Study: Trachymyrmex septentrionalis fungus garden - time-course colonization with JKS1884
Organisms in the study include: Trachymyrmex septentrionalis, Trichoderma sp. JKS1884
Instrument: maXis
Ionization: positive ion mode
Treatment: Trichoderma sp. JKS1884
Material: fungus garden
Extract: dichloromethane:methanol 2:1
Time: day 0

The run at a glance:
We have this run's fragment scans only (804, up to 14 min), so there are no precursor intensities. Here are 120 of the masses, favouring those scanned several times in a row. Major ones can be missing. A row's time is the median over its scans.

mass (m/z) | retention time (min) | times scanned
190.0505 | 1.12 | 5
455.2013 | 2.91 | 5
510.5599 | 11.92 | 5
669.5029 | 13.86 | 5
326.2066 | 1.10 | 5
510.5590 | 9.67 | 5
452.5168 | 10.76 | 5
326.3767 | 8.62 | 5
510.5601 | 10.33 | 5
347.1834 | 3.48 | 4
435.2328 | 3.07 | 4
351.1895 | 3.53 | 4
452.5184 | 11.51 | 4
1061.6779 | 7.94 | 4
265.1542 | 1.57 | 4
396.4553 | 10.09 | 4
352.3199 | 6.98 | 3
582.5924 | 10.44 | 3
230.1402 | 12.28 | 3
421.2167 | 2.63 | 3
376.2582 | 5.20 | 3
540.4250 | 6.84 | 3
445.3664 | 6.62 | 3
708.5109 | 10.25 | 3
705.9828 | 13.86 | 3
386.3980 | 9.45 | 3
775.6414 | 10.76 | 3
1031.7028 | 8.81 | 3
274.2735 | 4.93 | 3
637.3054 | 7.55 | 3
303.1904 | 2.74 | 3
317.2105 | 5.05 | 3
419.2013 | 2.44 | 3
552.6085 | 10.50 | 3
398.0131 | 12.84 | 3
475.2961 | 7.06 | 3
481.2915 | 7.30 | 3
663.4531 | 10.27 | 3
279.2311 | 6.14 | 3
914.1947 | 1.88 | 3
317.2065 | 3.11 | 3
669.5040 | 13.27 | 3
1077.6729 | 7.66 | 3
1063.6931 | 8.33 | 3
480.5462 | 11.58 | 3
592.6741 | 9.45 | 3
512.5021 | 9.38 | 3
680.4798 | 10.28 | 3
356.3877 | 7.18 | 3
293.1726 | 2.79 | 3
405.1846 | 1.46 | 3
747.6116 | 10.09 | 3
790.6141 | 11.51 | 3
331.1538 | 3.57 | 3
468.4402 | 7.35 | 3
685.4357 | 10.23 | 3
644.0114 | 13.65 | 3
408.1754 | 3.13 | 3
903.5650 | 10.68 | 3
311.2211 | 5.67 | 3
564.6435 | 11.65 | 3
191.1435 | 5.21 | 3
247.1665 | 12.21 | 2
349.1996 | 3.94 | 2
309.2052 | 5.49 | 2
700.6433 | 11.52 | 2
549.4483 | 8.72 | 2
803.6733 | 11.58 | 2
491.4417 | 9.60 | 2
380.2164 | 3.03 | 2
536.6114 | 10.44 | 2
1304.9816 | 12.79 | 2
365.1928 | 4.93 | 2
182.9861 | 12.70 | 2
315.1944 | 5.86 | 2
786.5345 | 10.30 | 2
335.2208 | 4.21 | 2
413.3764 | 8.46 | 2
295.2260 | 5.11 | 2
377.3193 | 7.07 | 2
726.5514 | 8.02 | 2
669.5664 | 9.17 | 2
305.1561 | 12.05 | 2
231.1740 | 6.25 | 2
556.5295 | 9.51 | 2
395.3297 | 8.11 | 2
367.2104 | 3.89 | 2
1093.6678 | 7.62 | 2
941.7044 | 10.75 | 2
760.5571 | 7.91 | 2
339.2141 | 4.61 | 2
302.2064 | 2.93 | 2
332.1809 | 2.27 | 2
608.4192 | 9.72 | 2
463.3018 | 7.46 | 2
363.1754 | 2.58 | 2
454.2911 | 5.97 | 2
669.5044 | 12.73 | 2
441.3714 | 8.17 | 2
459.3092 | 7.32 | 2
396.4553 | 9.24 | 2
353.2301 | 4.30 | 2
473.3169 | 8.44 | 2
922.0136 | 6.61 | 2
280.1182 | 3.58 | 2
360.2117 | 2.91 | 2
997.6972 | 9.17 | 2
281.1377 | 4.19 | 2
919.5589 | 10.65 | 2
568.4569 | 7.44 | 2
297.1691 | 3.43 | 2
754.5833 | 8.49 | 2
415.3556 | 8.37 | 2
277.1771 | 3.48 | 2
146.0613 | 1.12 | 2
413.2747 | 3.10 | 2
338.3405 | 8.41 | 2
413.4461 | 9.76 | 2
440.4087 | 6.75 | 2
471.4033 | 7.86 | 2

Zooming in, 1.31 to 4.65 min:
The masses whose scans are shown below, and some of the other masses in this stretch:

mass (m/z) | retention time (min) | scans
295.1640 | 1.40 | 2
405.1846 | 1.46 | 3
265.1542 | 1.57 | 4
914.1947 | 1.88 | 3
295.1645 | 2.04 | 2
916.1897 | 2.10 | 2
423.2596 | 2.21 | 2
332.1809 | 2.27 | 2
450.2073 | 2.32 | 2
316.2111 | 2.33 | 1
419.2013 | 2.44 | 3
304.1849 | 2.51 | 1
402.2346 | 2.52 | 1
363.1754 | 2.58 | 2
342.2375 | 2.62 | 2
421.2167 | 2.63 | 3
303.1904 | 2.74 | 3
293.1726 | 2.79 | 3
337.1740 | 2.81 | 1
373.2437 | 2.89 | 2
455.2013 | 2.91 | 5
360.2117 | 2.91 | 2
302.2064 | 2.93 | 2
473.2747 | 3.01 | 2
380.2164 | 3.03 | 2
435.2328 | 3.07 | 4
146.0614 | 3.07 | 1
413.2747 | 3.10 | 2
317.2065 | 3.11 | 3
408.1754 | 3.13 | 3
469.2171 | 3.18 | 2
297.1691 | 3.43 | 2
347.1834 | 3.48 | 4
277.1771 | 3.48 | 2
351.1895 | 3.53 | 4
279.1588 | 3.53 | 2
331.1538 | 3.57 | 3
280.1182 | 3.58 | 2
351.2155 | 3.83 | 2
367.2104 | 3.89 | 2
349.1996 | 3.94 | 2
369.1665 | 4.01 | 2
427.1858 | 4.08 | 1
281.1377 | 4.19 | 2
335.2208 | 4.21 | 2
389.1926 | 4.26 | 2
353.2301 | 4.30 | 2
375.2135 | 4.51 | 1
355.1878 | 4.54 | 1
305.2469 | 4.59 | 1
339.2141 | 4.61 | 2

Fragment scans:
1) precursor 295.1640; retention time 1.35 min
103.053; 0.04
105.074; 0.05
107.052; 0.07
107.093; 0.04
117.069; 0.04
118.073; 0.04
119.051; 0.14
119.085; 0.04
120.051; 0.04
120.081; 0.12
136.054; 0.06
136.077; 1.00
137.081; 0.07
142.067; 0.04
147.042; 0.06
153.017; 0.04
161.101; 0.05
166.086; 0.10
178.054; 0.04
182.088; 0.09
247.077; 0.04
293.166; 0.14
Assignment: Ion C15H23N2O4+, likely [M+H]+ of C15H22N2O4; structure open. Confidence 0.98.
Peaks: 166.086: C9H12NO2+; 142.067: C10H8N+; 136.077: C8H10NO+; 120.081: C8H10N+

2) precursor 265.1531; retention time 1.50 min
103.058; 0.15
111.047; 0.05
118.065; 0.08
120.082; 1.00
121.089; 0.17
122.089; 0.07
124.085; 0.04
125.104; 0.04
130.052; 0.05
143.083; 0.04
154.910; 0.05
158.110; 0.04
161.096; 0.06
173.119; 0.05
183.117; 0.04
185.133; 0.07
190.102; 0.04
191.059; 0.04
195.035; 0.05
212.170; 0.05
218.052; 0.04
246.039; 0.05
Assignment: Ion C14H21N2O3+, likely [M+H]+ of C14H20N2O3; structure open. This scan alone may not settle the call. Confidence 0.83.
Peaks: 173.119: C9H17O3+; 143.083: C6H11N2O2+; 121.089: C8H11N+•; 120.082: C8H10N+; 118.065: C8H8N+

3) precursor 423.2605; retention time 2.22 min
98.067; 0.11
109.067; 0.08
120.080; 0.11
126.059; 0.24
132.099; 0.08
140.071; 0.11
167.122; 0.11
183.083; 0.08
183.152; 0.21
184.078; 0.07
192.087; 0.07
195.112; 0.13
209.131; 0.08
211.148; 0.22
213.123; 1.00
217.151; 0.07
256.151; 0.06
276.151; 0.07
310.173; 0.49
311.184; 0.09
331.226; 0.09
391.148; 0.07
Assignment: Ion C21H35N4O5+, likely [M+H]+ of C21H34N4O5; structure open. This scan alone may not settle the call. Confidence 0.93.
Peaks: 276.151: C18H18N3+; 213.123: C10H17N2O3+; 211.148: C16H19+; 140.071: C7H10NO2+
Structure candidates for C21H34N4O5 [M+H]+, most likely first: CC(C)CC(N)C(=O)N1CCCC1C(=O)N1CCCC1C(=O)N1CCCC1C(=O)O (in silico) (0.09); CCC(C)C(N)C(=O)N1CCCC1C(=O)N1CCCC1C(=O)N1CCCC1C(=O)O (in silico) (0.08); none of these (0.83)

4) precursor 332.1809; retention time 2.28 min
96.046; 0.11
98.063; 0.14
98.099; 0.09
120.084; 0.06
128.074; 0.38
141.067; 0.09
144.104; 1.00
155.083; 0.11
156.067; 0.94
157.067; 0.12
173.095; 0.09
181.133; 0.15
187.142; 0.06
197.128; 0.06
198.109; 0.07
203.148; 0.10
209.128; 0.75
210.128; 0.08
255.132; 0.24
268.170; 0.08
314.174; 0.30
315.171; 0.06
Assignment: Ion C14H26N3O6+, likely [M+H]+ of C14H25N3O6; structure open. Confidence 0.93.
Peaks: 314.174: C14H24N3O5+; 198.109: C5H16N3O5+; 156.067: C7H10NO3+; 155.083: C7H11N2O2+; 144.104: C7H14NO2+; 141.067: C6H9N2O2+

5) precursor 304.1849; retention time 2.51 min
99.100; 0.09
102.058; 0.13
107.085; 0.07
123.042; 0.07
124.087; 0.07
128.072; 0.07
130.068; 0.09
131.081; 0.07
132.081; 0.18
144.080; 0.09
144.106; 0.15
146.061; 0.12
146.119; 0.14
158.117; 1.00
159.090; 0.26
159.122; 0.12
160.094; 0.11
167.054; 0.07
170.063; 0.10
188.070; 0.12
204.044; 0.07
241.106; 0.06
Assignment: By mass alone: 146.119 C7H16NO2+, 132.081 C9H10N+, 124.087 C6H10N3+.

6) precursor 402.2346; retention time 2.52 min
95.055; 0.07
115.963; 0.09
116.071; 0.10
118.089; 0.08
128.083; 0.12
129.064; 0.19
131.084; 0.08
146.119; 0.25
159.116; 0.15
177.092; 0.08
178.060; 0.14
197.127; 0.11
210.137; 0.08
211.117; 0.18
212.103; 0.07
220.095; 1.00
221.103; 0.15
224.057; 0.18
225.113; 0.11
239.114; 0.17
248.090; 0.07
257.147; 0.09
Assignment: By mass alone: 116.071 C5H10NO2+.

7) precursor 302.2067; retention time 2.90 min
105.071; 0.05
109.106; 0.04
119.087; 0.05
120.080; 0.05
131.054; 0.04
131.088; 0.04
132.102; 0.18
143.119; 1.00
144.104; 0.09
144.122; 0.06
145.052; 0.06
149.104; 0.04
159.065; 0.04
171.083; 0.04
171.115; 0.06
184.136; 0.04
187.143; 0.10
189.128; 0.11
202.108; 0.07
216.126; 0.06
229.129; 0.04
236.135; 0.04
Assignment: Ion C14H28N3O4+, likely [M+H]+ of C14H27N3O4; structure open. Confidence 0.99.
Peaks: 202.108: C9H16NO4+; 189.128: C13H17O+; 171.115: C8H15N2O2+; 143.119: C7H15N2O+; 132.102: C6H14NO2+; 120.080: C8H10N+; 119.087: C9H11+; 105.071: C8H9+

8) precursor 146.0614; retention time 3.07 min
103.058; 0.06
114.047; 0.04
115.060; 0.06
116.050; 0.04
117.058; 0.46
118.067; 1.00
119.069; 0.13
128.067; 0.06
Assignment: Precursor loses CO to 118.067. By mass alone: 118.067 C8H8N+.

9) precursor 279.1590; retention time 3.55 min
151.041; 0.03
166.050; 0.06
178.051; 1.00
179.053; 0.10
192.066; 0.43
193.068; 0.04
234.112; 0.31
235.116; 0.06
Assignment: The ion is C16H23O4+. This scan alone may not settle the call. Some main peaks are unassigned, so the spectrum may be mixed.

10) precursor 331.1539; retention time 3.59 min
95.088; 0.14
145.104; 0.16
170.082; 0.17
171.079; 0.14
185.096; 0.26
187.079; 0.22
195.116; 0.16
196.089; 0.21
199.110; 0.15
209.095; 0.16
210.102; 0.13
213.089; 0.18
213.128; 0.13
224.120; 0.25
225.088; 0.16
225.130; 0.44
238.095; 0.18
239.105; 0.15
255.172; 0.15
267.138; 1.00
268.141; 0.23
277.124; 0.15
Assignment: Ion C19H23O5+, likely [M+H]+ of C19H22O5; structure open.

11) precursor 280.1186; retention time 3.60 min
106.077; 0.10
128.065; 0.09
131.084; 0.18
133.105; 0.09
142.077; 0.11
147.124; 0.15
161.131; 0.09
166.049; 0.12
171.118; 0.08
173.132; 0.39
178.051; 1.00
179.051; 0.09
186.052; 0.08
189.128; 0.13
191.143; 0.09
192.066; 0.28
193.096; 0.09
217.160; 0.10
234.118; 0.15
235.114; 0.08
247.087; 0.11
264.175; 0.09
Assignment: Ion C14H18NO5+, likely [M+H]+ of C14H17NO5; structure open. Confidence 0.86. Class: Carboxylic acids and derivatives. This scan alone may not settle the call.
Peaks: 192.066: C10H10NO3+; 189.128: C13H17O+; 179.051: C13H7O+; 178.051: C9H8NO3+; 173.132: C13H17+; 171.118: C13H15+
Structure candidates for C14H17NO5 [M+H]+, most likely first: CC(C)CC(C(=O)O)N1Cc2c(O)cc(O)cc2C1=O (in silico) (0.15); none of these (0.85)

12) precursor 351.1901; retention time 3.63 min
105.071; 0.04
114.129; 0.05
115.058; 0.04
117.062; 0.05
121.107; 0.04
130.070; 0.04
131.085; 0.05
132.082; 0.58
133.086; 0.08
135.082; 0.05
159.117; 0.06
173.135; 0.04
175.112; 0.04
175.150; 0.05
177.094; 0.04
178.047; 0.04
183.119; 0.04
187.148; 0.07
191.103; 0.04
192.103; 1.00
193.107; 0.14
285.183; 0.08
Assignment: Ion C18H27N2O5+, likely [M+H]+ of C18H26N2O5; structure open. Confidence 0.89. Class: Carboxylic acids and derivatives.
Peaks: 285.183: C14H25N2O4+; 192.103: C11H14NO2+; 175.150: C13H19+; 159.117: C12H15+; 135.082: C9H11O+; 132.082: C9H10N+; 131.085: C10H11+; 114.129: C7H16N+; 105.071: C8H9+
Structure candidates for C18H26N2O5 [M+H]+, most likely first: CC(C)CC(NC(=O)C(Cc1ccccc1)NCCC(=O)O)C(=O)O (0.37); none of these (0.63)

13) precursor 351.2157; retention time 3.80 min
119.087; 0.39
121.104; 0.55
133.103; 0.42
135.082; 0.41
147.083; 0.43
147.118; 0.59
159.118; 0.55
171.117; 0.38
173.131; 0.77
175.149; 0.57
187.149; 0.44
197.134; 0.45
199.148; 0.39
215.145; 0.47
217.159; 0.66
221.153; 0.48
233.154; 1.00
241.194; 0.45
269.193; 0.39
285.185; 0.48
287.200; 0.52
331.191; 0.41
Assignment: Ion C20H31O5+, likely [M+H]+ of C20H30O5; structure open.

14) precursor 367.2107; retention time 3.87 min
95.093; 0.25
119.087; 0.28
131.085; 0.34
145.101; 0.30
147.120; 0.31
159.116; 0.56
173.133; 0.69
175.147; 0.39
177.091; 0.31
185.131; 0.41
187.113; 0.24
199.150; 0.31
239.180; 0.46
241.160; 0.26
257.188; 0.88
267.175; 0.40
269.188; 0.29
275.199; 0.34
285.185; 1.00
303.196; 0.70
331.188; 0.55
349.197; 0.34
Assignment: Ion C20H31O6+, likely [M+H]+ of C20H30O6; structure open.

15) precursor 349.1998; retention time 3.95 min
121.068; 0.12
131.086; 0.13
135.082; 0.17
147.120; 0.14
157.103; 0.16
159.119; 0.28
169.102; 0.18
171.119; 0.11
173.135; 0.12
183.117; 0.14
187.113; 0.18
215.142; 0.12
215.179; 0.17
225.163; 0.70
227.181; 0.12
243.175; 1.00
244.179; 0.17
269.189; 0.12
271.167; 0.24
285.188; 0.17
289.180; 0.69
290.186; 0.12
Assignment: Ion C20H29O5+, likely [M+H]+ of C20H28O5; structure open. Confidence 0.89.
Peaks: 289.180: C18H25O3+; 285.188: C19H25O2+; 243.175: C17H23O+; 227.181: C17H23+; 187.113: C13H15O+; 183.117: C14H15+; 171.119: C13H15+; 169.102: C13H13+; 135.082: C9H11O+; 131.086: C10H11+
Structure candidates for C20H28O5 [M+H]+, most likely first: CC(=O)OC1CCC2(C)C(C1)CC1OC3OC(=O)C4(C)CCC2C1C34 (0.18); none of these (0.82)

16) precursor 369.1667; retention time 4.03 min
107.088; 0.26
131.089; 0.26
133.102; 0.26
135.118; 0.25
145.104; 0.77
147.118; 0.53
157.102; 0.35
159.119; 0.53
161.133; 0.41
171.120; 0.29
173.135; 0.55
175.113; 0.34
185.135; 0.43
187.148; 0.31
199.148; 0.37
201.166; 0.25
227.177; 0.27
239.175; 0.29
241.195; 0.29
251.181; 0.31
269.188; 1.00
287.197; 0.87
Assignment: Ion formula probably C20H26NaO5+.

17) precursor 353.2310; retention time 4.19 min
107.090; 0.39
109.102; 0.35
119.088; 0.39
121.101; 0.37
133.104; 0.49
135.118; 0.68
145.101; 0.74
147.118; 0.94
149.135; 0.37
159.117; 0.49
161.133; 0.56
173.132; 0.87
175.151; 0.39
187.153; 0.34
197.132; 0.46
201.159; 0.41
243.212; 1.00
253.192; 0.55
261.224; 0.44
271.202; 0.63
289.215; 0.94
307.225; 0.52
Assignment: The ion is C20H33O5+. This scan alone may not settle the call.

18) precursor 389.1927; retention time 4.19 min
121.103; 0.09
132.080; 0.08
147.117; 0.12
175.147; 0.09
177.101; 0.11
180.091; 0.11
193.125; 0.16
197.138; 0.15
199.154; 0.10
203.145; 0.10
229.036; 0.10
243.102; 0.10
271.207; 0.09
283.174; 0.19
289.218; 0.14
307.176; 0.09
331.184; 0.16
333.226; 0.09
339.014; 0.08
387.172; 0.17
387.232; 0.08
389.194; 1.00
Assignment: Ion formula probably C20H30NaO6+. This scan alone may not settle the call.

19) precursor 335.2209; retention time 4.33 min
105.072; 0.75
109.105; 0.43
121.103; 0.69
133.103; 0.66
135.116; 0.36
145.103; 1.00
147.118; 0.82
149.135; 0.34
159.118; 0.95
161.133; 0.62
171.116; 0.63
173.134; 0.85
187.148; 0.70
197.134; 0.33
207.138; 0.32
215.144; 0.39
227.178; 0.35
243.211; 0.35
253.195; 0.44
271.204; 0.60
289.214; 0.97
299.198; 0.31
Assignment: The ion is C20H31O4+. This scan alone may not settle the call.

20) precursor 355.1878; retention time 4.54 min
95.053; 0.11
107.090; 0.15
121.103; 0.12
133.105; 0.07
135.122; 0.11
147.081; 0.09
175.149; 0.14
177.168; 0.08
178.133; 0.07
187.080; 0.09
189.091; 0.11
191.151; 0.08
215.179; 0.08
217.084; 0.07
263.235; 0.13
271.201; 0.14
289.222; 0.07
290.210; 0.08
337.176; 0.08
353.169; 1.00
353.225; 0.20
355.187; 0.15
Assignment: Ion formula probably C20H28NaO4+. This scan alone may not settle the call. Some main peaks are unassigned, so the spectrum may be mixed.

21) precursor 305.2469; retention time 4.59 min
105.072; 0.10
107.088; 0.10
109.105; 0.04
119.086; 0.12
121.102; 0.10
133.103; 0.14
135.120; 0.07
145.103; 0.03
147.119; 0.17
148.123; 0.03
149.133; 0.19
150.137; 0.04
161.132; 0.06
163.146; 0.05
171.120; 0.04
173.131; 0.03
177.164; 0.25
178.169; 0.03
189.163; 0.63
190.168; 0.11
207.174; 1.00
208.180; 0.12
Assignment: By mass alone: 149.133 C11H17+, 121.102 C9H13+, 119.086 C9H11+.

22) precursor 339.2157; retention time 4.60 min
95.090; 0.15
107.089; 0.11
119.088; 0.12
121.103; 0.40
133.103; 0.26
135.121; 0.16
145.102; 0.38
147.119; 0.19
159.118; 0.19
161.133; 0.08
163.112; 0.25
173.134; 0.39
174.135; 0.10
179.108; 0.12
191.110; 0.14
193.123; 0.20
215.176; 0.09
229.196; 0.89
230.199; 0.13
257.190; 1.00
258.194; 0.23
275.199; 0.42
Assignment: Ion C19H31O5+, likely [M+H]+ of C19H30O5; structure open. This scan alone may not settle the call. Confidence 0.79.
Peaks: 257.190: C18H25O+; 229.196: C17H25+; 193.123: C12H17O2+; 179.108: C11H15O2+; 173.134: C13H17+; 163.112: C11H15O+; 161.133: C12H17+; 159.118: C12H15+; 145.102: C11H13+

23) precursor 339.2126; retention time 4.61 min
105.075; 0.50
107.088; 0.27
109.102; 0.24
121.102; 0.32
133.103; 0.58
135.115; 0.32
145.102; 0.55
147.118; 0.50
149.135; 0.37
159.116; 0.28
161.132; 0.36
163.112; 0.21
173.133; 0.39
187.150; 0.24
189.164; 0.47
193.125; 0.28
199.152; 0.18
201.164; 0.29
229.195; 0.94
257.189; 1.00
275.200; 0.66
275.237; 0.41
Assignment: Precursor loses CH2O2 + H2O to 275.200. By mass alone: 147.118 C11H15+, 145.102 C11H13+, 121.102 C9H13+, 109.102 C8H13+.

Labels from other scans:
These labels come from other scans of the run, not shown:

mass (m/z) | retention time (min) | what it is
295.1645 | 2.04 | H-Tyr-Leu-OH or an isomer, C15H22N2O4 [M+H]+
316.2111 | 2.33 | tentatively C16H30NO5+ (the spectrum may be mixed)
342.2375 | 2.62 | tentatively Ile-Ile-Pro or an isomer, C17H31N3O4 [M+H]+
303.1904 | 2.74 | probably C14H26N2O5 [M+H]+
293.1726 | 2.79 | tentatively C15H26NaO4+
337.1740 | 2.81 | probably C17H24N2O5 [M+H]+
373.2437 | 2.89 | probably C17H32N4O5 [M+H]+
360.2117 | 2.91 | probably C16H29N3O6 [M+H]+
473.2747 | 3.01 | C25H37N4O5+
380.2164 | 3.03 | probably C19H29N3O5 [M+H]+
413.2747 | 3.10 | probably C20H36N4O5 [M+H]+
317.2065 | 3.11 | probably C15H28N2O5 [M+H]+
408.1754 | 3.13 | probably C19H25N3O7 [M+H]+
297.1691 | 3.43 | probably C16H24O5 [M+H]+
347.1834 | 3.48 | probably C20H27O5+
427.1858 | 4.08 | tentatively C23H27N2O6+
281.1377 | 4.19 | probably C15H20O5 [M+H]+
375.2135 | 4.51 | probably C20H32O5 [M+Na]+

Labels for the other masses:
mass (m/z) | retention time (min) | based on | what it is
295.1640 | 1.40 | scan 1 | probably C15H22N2O4 [M+H]+
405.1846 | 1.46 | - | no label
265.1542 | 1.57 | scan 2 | probably C14H20N2O3 [M+H]+
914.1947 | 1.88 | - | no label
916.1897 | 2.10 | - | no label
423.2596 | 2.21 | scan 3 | probably C21H34N4O5 [M+H]+
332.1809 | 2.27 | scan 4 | probably C14H25N3O6 [M+H]+
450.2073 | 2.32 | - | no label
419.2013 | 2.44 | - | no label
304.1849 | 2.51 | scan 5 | no label
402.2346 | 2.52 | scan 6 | no label
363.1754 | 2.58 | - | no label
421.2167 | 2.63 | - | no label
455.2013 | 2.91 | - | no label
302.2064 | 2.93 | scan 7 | probably C14H27N3O4 [M+H]+
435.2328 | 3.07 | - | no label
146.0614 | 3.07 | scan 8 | no label
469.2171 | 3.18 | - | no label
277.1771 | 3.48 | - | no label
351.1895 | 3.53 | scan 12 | probably C18H26N2O5 [M+H]+
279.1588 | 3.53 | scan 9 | probably C16H23O4+ (the spectrum may be mixed)
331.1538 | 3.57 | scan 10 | probably C19H22O5 [M+H]+
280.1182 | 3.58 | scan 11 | probably C14H17NO5 [M+H]+
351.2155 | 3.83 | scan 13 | probably C20H30O5 [M+H]+
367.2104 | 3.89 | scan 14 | probably C20H30O6 [M+H]+
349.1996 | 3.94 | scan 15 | probably C20H28O5 [M+H]+
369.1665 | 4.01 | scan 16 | tentatively C20H26NaO5+
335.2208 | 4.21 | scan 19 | probably C20H31O4+
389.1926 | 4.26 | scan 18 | tentatively C20H30NaO6+
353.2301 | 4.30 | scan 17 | probably C20H33O5+
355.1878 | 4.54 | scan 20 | tentatively C20H28NaO4+ (the spectrum may be mixed)
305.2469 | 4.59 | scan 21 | no label
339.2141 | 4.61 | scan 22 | probably C19H30O5 [M+H]+